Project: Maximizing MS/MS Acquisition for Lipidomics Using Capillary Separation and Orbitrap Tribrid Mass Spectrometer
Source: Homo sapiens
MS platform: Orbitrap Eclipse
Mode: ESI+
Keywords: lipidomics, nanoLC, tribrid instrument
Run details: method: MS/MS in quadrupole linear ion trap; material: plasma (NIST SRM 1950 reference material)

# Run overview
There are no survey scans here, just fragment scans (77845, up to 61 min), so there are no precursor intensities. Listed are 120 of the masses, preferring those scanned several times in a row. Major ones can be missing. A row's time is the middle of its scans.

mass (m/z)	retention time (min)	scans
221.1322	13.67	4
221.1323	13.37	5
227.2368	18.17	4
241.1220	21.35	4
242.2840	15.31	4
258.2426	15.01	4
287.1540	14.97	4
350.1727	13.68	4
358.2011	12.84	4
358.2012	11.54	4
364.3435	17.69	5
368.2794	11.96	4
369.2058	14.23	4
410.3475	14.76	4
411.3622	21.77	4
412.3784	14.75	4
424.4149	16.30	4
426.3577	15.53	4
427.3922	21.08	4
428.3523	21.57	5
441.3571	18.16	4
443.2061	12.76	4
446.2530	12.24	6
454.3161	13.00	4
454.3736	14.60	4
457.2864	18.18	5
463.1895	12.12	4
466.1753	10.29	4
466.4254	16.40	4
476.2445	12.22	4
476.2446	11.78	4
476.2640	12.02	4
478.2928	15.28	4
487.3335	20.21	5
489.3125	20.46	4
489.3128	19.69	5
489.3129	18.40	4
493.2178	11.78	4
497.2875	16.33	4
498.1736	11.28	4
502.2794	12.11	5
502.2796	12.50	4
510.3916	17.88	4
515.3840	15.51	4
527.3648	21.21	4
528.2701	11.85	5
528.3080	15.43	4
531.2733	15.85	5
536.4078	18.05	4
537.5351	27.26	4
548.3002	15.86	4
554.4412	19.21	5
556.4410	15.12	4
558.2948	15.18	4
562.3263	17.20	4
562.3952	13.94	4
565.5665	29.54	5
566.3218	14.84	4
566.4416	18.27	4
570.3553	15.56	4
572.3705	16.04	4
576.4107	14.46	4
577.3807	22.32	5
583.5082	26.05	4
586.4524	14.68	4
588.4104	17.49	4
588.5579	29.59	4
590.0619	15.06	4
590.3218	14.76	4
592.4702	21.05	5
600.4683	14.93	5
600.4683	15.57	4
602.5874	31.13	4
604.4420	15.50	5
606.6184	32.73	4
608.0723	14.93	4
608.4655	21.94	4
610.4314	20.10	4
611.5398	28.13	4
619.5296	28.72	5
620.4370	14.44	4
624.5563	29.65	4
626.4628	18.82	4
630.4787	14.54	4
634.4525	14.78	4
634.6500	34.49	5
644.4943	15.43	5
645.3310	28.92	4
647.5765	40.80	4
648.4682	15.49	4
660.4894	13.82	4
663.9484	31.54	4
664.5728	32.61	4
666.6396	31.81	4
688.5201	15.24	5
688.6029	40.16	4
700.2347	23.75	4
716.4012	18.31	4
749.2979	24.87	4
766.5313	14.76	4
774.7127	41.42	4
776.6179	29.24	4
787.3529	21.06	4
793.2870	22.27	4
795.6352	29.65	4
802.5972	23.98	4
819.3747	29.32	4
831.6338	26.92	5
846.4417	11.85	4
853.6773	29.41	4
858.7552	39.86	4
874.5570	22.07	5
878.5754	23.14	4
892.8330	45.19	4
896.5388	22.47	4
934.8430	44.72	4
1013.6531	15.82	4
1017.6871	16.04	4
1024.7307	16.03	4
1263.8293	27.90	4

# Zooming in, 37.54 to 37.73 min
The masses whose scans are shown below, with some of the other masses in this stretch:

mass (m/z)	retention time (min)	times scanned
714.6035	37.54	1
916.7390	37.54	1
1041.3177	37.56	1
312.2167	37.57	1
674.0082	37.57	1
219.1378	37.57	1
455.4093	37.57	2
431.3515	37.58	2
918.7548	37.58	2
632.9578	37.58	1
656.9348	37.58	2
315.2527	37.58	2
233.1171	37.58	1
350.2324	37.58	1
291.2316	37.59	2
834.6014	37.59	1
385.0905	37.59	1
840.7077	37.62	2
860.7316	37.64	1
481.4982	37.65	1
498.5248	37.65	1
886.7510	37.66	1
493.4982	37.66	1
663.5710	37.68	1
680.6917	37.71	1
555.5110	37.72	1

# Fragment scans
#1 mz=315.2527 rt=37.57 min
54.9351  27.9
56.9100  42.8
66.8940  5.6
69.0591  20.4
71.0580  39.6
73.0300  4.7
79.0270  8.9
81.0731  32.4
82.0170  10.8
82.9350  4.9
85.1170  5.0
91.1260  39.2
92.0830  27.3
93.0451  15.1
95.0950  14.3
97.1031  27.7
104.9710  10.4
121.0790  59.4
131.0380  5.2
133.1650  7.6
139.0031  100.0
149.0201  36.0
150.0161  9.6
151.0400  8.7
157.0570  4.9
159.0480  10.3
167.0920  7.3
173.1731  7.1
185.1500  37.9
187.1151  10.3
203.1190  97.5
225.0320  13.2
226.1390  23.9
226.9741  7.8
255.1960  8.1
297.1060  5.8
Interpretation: Tentative composition C18H35O4+. Some main peaks are unassigned, so the spectrum may be mixed.

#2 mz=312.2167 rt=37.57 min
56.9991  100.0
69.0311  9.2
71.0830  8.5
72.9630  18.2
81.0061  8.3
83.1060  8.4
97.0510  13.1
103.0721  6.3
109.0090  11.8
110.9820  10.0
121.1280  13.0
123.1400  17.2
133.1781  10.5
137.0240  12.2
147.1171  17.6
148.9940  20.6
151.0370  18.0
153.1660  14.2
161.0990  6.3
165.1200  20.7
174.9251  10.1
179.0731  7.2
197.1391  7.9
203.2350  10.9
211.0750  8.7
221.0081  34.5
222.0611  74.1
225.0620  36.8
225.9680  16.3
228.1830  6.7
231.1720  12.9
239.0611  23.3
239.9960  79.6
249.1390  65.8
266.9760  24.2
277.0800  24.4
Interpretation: Tentative composition C17H30NO4+. Some main peaks are unassigned, so the spectrum may be mixed.

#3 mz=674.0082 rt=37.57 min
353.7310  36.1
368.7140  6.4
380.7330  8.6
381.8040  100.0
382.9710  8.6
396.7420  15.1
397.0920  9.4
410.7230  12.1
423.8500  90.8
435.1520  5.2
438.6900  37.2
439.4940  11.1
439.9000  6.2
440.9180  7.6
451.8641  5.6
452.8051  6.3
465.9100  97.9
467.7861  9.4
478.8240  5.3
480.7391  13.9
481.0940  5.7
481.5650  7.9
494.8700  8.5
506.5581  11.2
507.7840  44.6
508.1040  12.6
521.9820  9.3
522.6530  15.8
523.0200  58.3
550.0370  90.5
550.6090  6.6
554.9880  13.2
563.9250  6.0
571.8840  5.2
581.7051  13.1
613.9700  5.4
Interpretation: Likely inorganic or metal-containing ion. Estimated probability 0.65.

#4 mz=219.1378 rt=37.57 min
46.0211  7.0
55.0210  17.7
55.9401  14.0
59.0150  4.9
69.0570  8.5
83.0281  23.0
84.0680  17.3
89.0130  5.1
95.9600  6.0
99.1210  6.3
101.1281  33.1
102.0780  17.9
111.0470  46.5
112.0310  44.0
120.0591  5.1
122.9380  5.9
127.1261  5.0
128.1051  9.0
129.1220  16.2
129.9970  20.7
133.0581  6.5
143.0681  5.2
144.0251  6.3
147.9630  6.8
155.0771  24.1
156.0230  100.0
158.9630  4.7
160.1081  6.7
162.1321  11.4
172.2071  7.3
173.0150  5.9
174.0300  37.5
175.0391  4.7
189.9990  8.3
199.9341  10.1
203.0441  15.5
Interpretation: Tentative composition C14H19O2+. Some main peaks are unassigned, so the spectrum may be mixed.

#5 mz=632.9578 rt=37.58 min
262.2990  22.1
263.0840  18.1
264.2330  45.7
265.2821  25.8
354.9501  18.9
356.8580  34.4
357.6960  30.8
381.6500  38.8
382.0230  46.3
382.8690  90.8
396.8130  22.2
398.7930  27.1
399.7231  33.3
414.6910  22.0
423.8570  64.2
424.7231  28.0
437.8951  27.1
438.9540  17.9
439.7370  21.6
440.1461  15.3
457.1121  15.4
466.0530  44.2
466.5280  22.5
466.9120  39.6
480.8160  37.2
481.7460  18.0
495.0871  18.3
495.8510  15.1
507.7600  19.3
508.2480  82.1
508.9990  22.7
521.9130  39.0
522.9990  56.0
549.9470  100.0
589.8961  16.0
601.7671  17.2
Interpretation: Likely inorganic or metal-containing ion. Estimated probability 0.65.

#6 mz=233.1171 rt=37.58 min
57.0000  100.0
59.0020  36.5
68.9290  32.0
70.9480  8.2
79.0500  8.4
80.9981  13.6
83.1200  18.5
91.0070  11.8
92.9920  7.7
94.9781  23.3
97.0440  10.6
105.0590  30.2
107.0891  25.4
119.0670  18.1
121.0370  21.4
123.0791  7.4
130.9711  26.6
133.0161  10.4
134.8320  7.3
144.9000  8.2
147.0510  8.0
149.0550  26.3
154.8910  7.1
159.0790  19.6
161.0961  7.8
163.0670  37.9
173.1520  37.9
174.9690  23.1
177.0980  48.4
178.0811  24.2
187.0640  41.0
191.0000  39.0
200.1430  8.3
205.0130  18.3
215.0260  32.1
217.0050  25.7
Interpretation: Tentative composition C14H17O3+. This spectrum alone may not be enough to confirm it. Some main peaks are unassigned, so the spectrum may be mixed.

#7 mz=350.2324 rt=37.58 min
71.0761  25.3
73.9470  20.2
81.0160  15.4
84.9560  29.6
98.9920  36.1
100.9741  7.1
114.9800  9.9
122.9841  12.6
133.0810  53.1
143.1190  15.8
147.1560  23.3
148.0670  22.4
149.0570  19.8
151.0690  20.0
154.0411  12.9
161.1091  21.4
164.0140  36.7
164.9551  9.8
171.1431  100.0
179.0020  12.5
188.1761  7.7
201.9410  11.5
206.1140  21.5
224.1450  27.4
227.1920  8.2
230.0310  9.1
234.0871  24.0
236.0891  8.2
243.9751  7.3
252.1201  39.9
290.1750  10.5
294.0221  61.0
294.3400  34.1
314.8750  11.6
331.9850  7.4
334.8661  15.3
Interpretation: Tentative composition C20H32NO4+. Some main peaks are unassigned, so the spectrum may be mixed.

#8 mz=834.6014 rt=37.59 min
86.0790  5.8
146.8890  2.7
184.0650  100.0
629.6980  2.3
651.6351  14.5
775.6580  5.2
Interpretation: Tentative composition C48H85NO8P+. Estimated probability 0.69.

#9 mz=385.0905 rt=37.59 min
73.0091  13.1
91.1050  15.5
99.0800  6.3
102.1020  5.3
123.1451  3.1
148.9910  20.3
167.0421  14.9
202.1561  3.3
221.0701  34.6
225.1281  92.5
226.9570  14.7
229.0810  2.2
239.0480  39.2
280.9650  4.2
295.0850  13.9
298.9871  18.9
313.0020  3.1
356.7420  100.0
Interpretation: No annotation.

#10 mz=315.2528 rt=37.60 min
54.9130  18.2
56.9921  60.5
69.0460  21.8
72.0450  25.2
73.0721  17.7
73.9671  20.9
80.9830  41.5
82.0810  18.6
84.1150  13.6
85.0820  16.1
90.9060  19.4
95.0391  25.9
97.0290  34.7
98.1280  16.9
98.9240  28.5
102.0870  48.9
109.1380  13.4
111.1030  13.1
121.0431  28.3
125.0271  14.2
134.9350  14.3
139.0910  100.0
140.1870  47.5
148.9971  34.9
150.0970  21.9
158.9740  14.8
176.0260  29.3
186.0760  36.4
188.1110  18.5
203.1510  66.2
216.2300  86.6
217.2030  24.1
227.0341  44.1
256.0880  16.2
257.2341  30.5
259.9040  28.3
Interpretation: The ion is C18H35O4+. A better scan would help confirm this. Some main peaks are unassigned, so the spectrum may be mixed.

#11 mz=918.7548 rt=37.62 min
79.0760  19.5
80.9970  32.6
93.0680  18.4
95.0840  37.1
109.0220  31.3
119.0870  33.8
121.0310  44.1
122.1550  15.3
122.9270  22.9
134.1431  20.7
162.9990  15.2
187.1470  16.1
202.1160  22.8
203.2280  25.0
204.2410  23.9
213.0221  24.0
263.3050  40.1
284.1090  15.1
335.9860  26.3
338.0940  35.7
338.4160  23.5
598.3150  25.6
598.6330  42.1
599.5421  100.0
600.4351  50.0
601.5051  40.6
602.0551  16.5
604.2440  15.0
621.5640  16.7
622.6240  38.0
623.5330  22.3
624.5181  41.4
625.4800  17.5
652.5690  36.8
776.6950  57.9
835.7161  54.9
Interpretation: The ion is C59H100NO6+.

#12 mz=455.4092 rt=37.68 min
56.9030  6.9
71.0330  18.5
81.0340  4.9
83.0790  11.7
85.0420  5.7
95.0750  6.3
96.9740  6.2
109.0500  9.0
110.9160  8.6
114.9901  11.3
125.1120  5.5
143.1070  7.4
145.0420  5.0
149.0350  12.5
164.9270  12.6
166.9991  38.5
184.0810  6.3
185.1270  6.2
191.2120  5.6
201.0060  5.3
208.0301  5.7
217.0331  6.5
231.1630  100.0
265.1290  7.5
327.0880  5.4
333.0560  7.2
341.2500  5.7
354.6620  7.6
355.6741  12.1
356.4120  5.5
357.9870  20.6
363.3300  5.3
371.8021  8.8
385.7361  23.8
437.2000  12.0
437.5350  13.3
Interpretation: Tentative composition C28H55O4+. Some main peaks are unassigned, so the spectrum may be mixed.

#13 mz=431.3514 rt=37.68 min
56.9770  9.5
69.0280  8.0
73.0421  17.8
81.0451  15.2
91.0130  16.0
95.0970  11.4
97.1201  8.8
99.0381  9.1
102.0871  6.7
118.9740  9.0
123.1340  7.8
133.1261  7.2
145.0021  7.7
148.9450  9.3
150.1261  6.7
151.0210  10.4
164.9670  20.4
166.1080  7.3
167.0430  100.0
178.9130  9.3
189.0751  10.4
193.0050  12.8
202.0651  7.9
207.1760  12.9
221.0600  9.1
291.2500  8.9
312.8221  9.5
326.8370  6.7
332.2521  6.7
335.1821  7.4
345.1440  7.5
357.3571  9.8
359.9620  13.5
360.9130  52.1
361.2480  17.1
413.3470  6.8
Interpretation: No annotation.

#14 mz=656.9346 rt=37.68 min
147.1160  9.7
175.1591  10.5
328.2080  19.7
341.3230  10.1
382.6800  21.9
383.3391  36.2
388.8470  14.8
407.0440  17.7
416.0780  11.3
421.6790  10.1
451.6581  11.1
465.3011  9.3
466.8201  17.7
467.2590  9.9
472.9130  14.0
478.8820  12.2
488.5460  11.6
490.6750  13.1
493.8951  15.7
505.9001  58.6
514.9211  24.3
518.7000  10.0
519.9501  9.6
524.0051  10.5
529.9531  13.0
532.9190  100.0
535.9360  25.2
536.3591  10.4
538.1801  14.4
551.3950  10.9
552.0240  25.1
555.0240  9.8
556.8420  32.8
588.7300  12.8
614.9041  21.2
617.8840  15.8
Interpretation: Likely inorganic or metal-containing ion. Estimated probability 0.65.

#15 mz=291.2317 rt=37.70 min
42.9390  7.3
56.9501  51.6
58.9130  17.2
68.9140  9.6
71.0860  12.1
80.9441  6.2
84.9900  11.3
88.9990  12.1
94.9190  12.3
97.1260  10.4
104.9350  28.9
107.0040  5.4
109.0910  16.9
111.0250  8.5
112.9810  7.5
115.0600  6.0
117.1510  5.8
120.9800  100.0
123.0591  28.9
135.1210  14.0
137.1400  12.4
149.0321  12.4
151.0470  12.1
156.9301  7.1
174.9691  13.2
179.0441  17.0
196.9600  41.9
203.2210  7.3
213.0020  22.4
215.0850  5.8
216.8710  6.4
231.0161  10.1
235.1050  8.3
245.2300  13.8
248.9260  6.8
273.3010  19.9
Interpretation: Tentative composition C19H31O2+. Some main peaks are unassigned, so the spectrum may be mixed.

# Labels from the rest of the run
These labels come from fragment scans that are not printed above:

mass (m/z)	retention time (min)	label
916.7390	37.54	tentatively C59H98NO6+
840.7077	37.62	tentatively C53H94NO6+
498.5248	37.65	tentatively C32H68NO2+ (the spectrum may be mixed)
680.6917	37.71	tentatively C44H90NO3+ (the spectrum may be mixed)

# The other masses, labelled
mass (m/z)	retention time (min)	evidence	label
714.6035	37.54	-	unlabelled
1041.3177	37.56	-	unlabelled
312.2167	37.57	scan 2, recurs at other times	tentatively C17H30NO4+ (the spectrum may be mixed) (perhaps background, or a peak's tail)
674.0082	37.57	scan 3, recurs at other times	probably an inorganic or metal-containing ion (perhaps background, or a peak's tail)
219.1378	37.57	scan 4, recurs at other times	tentatively C14H19O2+ (the spectrum may be mixed) (perhaps background, or a peak's tail)
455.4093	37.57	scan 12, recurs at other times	tentatively C28H55O4+ (the spectrum may be mixed) (perhaps background, or a peak's tail)
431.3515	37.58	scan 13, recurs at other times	unlabelled (perhaps background, or a peak's tail)
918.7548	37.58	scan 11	probably C59H100NO6+
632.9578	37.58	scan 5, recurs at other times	probably an inorganic or metal-containing ion (perhaps background, or a peak's tail)
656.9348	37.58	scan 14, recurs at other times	probably an inorganic or metal-containing ion (perhaps background, or a peak's tail)
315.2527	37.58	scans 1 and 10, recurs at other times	tentatively C18H35O4+ (the spectrum may be mixed) (perhaps background, or a peak's tail)
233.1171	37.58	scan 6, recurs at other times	tentatively C14H17O3+ (the spectrum may be mixed) (perhaps background, or a peak's tail)
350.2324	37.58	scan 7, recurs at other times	tentatively C20H32NO4+ (the spectrum may be mixed) (perhaps background, or a peak's tail)
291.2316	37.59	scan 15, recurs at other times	tentatively C19H31O2+ (the spectrum may be mixed) (perhaps background, or a peak's tail)
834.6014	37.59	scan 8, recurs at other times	tentatively C48H85NO8P+ (perhaps background, or a peak's tail)
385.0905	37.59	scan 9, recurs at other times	unlabelled (perhaps background, or a peak's tail)
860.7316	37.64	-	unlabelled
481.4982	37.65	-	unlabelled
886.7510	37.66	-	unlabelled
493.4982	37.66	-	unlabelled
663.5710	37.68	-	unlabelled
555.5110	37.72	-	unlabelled